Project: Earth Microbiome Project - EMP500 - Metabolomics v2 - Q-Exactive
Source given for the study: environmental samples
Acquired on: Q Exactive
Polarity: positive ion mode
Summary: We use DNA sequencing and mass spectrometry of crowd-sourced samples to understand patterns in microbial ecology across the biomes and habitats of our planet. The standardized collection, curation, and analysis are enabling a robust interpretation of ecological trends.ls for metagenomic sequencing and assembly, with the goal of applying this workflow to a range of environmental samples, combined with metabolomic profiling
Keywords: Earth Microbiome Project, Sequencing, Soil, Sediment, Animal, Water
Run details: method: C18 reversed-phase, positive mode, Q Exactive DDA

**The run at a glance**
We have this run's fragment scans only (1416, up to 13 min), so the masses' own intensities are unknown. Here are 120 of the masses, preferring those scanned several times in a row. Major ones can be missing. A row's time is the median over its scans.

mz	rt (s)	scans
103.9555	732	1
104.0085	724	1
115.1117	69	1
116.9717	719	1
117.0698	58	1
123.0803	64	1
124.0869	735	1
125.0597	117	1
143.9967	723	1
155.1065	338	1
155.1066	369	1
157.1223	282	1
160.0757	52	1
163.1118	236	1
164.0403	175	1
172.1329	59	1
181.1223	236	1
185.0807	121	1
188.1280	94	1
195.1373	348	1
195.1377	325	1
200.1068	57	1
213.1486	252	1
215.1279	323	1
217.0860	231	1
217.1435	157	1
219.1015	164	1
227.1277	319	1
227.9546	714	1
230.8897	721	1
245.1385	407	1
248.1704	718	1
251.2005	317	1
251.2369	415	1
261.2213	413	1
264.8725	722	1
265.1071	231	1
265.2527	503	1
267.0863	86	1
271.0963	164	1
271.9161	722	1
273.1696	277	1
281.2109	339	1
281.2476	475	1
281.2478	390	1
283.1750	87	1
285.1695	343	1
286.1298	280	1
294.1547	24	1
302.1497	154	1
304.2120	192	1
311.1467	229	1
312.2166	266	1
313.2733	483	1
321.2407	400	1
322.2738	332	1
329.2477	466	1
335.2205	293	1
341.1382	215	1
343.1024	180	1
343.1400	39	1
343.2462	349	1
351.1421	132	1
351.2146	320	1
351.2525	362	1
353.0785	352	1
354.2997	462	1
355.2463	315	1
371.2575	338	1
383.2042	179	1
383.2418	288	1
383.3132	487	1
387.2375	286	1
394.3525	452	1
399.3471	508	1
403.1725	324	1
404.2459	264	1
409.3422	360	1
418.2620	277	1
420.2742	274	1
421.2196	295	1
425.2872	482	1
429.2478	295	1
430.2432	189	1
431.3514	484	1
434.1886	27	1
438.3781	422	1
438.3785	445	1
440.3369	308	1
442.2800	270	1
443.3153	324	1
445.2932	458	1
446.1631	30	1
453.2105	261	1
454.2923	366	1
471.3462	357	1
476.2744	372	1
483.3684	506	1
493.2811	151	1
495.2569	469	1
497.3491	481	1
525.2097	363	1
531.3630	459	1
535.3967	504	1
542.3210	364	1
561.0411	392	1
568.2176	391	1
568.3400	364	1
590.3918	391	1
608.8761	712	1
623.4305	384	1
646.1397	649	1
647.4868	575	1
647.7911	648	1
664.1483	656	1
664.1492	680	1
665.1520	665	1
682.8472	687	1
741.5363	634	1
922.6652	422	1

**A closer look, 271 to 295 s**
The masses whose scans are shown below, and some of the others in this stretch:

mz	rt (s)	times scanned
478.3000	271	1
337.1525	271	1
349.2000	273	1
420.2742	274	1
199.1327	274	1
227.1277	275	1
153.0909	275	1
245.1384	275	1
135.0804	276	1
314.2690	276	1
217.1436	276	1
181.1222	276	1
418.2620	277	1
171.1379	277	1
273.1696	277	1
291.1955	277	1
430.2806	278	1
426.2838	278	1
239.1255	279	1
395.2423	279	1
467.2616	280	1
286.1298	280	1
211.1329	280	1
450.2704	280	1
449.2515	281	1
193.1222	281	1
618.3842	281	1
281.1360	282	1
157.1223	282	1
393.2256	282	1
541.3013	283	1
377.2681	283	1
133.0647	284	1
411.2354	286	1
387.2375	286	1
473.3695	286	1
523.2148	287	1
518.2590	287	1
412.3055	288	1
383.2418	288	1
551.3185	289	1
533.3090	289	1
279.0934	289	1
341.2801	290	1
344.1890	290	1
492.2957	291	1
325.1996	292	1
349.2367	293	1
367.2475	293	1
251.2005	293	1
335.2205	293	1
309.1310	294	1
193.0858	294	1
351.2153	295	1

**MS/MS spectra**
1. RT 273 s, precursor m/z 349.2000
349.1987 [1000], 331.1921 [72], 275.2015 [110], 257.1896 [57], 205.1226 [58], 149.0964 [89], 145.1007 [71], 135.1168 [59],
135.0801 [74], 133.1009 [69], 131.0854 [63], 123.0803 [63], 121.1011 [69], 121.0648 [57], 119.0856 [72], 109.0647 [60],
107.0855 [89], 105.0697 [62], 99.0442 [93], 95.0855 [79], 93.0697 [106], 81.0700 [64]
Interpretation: C20H29O5+; most likely C20H28O5 as [M+H]+. No structure assigned. A better scan would help confirm this.

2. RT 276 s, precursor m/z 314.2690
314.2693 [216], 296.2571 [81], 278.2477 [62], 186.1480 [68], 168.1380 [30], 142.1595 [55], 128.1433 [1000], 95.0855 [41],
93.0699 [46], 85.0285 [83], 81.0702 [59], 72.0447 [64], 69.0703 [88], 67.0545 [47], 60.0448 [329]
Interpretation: Peaks explained: 128.1433 C8H18N+, 69.0703 C5H9+, 60.0448 C2H6NO+. Composition C18H36NO3+; not identified further.

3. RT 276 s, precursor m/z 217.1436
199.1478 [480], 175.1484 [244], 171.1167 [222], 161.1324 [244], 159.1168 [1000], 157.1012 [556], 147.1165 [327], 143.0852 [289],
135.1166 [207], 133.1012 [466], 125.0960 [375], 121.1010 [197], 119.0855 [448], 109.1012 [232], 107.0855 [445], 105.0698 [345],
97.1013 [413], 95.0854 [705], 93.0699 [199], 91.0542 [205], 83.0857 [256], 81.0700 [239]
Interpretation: C11H21O4+; most likely C11H20O4 as [M+H]+. No structure assigned.

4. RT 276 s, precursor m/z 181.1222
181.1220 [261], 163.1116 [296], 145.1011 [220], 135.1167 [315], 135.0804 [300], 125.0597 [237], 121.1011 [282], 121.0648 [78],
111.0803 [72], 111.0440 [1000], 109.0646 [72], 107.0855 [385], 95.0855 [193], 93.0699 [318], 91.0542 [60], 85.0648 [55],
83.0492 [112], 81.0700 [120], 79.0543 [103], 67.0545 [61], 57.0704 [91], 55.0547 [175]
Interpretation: Assigned product ions: 163.1116 C11H15O+, 135.1167 C10H15+, 135.0804 C9H11O+, 111.0440 C6H7O2+, 107.0855 C8H11+, 93.0699 C7H9+. Composition C11H17O2+; not identified further.

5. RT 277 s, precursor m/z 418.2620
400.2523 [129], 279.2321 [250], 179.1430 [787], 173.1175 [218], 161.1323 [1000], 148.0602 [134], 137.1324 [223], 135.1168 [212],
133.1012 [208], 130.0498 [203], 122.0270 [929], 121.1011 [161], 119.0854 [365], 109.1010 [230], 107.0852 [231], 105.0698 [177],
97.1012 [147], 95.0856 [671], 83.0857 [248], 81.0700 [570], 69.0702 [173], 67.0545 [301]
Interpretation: C21H40NO5S+; most likely C21H39NO5S as [M+H]+. No structure assigned.

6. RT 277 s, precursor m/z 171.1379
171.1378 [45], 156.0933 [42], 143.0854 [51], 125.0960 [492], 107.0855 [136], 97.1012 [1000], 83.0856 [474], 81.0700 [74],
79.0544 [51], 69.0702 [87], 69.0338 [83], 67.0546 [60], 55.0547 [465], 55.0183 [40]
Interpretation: Losses from the precursor: C2H6O to 125.0960. A weak lead: FA 8:1 ethyl ester, C10H18O2, [M+H]+.

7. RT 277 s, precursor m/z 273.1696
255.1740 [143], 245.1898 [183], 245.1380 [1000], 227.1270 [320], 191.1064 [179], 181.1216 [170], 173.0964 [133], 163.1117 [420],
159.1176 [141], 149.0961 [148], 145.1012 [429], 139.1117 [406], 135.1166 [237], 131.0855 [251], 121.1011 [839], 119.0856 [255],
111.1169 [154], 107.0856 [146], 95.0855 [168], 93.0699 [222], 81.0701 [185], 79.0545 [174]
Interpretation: Losses from the precursor: C2H4 to 245.1380, C2H6O to 227.1270, C6H10O5 to 111.1169. C14H25O5+; most likely C14H24O5 as [M+H]+. No structure assigned.

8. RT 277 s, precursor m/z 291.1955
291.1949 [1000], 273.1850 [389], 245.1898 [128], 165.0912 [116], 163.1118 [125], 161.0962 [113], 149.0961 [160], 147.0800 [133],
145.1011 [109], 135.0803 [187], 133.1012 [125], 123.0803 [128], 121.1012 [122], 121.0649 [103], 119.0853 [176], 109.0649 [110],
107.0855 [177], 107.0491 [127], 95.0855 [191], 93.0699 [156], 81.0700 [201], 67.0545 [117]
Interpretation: Peaks explained: 273.1850 C18H25O2+, 81.0700 C6H9+. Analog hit: FA 18:2;O3 | [M+H-2H2O]+ | delta -2.0157 | -H2. (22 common, 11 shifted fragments) Ion formula C18H27O3+. The formula is firmer than the structure.

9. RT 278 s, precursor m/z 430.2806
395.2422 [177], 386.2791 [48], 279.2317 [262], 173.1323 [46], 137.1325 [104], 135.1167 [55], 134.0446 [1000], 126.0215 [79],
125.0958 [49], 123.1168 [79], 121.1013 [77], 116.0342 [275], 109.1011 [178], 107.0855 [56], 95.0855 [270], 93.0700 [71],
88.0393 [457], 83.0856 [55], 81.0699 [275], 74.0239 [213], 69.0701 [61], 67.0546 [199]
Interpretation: C22H40NO7+; most likely C22H39NO7 as [M+H]+. No structure assigned. Likely class: Carboxylic acids and derivatives.
Ranked candidates for C22H39NO7 [M+H]+: 2-(17-carboxyheptadecanoylamino)butanedioic acid, O=C(O)CCCCCCCCCCCCCCCCC(=O)NC(CC(=O)O)C(=O)O, p=10%; O=C(O)CC(NC(=O)CCCCCCCC1OC1CCCCCCCCO)C(=O)O (in silico), p=4%; other, p=86%

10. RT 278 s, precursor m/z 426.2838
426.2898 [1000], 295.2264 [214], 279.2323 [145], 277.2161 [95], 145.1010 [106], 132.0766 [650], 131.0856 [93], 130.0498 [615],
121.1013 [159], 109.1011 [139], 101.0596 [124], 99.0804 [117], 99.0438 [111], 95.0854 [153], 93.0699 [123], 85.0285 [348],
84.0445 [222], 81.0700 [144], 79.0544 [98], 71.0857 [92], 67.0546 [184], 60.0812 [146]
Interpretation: Assigned ions: 295.2264 C18H31O3+, 130.0498 C5H8NO3+, 95.0854 C7H11+, 85.0285 C4H5O2+, 84.0445 C4H6NO+, 67.0546 C5H7+. Fragments are those of a acylcarnitine. Mass fits CAR 16:3;O2, C23H39NO6, as [M+H]+. The places of the oxygens and of any double bond are not determined.

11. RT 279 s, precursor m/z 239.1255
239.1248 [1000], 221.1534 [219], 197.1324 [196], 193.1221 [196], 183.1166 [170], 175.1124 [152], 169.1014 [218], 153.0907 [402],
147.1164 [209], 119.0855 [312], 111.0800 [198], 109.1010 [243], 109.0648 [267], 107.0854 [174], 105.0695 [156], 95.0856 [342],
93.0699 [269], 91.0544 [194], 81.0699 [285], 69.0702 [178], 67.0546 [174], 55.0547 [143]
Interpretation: Comes out with scan 3, and together they fit one molecule, C11H20O4, as [M+H]+ there and [M+Na]+ here. The ion is then C11H20NaO4+.

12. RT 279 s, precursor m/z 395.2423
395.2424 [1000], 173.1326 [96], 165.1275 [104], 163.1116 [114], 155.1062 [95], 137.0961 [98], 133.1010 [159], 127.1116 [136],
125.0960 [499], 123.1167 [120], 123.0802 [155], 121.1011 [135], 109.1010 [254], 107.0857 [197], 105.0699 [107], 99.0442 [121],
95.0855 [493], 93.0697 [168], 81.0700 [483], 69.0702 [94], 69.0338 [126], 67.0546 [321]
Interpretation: Composition C22H35O6+; not identified further. A better scan would help confirm this.

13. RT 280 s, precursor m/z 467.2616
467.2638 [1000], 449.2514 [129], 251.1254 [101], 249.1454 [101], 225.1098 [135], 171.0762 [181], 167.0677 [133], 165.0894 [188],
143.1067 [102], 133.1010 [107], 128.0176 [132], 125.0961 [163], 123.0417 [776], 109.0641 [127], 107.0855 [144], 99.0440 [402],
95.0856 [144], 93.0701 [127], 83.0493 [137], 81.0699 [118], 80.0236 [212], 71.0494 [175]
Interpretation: Losses from the precursor: H2O to 449.2514. Ion formula probably C23H40NaO8+. This ion alone may not settle the call.

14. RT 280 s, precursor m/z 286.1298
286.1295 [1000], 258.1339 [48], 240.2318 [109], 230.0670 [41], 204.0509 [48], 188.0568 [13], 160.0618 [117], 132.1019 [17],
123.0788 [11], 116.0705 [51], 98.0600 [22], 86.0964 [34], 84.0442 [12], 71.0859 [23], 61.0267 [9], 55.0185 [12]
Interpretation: Losses from the precursor: CO to 258.1339, C4H8 to 230.0670. Small ions: 160.0618 C7H6N5+, 116.0705 C5H10NO2+, 98.0600 C5H8NO+, 86.0964 C5H12N+, 71.0859 C5H11+. Possible markers: 86.0964 (leucine or isoleucine immonium).

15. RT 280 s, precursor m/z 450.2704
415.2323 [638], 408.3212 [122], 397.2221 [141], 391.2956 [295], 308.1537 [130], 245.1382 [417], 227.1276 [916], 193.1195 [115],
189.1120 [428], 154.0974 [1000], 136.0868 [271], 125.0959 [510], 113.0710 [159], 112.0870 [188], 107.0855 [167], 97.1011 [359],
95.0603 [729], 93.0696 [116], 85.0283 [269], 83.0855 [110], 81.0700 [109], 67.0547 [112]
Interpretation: Losses from the precursor: H2O + NH3 to 415.2323. Composition C21H40NO9+; not identified further. Likely class: Glycerolipids. A better scan would help confirm this.

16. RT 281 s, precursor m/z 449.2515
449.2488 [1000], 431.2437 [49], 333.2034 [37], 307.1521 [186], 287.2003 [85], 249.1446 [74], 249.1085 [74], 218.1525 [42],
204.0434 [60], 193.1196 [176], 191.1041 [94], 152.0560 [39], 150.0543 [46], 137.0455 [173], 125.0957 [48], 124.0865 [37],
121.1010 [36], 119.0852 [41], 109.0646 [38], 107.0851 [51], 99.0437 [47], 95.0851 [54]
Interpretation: Small ions: 137.0455 C5H5N4O+, 125.0957 C8H13O+, 107.0851 C8H11+, 99.0437 C5H7O2+, 95.0851 C7H11+.

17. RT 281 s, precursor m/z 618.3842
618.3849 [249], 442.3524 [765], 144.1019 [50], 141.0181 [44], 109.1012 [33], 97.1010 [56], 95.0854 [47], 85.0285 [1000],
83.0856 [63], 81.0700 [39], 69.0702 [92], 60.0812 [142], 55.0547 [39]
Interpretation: Losses from the precursor: C6H8O6 to 442.3524. C31H56NO11+; most likely C31H55NO11 as [M+H]+. No structure assigned. Likely class: Fatty Acyls.

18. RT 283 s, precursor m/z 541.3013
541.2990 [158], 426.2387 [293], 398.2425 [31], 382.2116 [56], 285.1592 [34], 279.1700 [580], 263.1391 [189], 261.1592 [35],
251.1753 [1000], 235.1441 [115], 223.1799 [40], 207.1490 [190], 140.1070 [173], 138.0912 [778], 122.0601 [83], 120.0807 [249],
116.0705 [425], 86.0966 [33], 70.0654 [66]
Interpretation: C29H41N4O6+; most likely C29H40N4O6 as [M+H]+. No structure assigned.

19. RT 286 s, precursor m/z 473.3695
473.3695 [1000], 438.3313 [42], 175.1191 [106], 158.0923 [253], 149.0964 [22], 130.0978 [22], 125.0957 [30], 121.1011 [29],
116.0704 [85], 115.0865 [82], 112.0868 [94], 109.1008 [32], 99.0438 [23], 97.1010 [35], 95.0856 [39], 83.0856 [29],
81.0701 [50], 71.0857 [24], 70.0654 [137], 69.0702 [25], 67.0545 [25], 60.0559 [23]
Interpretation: Losses from the precursor: H2O + NH3 to 438.3313. Peaks explained: 158.0923 C6H12N3O2+, 70.0654 C4H8N+. Ion formula probably C24H49N4O5+. Likely class: Carboxylic acids and derivatives.

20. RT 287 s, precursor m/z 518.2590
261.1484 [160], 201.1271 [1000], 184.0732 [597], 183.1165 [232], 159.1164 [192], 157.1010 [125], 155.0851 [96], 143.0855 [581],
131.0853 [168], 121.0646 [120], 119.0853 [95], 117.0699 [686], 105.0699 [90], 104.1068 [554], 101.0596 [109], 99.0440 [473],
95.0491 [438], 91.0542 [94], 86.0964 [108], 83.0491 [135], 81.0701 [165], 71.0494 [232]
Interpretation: Candidate ion formulas, none certain: C24H40NO11+, score 0.88. Assuming C24H40NO11+: assigned ions: 201.1271 C14H17O+, 143.0855 C11H11+, 117.0699 C9H9+.

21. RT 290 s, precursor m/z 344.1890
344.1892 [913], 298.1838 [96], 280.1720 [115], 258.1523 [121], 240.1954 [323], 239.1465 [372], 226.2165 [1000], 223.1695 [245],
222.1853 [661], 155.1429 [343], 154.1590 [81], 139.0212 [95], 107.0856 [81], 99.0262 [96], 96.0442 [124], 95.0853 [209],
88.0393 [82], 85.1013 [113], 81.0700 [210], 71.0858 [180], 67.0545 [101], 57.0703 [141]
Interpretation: Assigned ions: 226.2165 C14H28NO+, 222.1853 C14H24NO+. C17H30NO4S+; most likely C17H29NO4S as [M+H]+. No structure assigned. Likely class: Carboxylic acids and derivatives.

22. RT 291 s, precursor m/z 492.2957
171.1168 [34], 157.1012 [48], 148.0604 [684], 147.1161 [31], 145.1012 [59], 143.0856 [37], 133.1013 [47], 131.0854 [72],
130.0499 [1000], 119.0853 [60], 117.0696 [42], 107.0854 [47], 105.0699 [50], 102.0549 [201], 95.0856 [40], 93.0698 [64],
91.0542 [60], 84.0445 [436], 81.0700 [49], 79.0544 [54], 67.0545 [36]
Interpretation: Composition C27H42NO7+; not identified further.

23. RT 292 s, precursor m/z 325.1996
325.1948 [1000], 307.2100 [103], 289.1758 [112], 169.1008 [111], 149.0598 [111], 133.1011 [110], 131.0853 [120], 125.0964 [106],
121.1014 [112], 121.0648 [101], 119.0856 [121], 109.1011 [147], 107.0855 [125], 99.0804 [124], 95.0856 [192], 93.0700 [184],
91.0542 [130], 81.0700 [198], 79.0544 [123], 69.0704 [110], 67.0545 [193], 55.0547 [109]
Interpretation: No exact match. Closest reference: Sterebin A, CC(=O)C=CC1C(C)(O)C(O)C(O)C2C(C)(C)CCCC21C ([M+H]+ 311.2217), shifted by +13.9793 (+O -H2). 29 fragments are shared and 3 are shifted. So [M+H]+ of C18H28O5. The link is tentative.

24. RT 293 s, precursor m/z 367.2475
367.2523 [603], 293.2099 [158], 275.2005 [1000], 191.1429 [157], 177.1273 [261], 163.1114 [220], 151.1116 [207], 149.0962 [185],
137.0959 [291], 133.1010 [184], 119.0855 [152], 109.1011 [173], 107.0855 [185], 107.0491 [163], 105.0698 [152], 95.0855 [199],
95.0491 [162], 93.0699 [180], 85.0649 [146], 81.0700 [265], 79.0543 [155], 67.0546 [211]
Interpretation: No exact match. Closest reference: MG 18:3 ([M+H]+ 353.2686), shifted by +13.9793 (+O -H2). (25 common, 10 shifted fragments) Likely C21H34O5, observed as [M+H]+. Most simply CH2 oxidized to a carbonyl, position undetermined. The formula is firmer than the structure.

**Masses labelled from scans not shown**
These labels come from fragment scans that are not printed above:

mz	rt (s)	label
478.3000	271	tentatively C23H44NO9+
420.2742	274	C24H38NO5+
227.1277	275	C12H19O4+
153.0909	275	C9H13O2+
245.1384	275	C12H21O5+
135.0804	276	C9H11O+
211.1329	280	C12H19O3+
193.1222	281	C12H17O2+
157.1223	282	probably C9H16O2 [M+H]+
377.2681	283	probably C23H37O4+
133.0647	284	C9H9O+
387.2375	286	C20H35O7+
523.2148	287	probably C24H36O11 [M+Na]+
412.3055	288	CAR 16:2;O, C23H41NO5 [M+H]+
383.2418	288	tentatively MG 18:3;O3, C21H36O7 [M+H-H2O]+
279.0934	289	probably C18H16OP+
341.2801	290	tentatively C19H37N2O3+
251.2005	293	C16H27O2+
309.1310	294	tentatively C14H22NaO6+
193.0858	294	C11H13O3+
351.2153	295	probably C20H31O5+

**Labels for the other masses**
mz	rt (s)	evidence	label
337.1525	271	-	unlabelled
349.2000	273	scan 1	probably C20H28O5 [M+H]+
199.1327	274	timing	probably [M+H-H2O]+ of the molecule that gives 217.1436 (C11H20O4)
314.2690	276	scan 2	C18H36NO3+
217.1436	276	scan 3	probably C11H20O4 [M+H]+
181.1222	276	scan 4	C11H17O2+
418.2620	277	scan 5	probably C21H39NO5S [M+H]+
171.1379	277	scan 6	tentatively FA 8:1 ethyl ester, C10H18O2 [M+H]+
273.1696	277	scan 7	probably C14H24O5 [M+H]+
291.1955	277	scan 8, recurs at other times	C18H27O3+ (perhaps background, or a peak's tail)
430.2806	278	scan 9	probably C22H39NO7 [M+H]+
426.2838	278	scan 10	CAR 16:3;O2, C23H39NO6 [M+H]+
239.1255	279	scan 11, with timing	probably [M+Na]+ of the molecule that gives 217.1436 (C11H20O4)
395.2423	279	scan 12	probably C22H35O6+
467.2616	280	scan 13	tentatively C23H40NaO8+
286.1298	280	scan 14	unlabelled
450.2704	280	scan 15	probably C21H40NO9+
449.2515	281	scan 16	unlabelled
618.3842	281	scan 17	probably C31H55NO11 [M+H]+
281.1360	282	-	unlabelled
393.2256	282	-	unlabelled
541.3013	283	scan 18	probably C29H40N4O6 [M+H]+
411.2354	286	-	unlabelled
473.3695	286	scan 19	tentatively C24H49N4O5+
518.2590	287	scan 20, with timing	probably [M+NH4]+ of the molecule that gives 523.2148 (C24H36O11)
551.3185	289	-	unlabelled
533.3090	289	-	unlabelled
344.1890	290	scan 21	probably C17H29NO4S [M+H]+
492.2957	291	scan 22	C27H42NO7+
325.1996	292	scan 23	probably C18H28O5 [M+H]+
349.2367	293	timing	probably [M+H-H2O]+ of the molecule that gives 367.2475 (C21H34O5)
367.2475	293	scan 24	probably C21H34O5 [M+H]+
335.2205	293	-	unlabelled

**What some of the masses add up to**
- At 276 s, 3 masses probably come from one molecule, C11H20O4: 217.1436 [M+H]+, 239.1255 [M+Na]+ and 199.1327 [M+H-H2O]+.
- At 287 s, 2 masses probably come from one molecule, C24H36O11: 523.2148 [M+Na]+ and 518.2590 [M+NH4]+.
- At 293 s, 2 masses probably come from one molecule, C21H34O5: 367.2475 [M+H]+ and 349.2367 [M+H-H2O]+.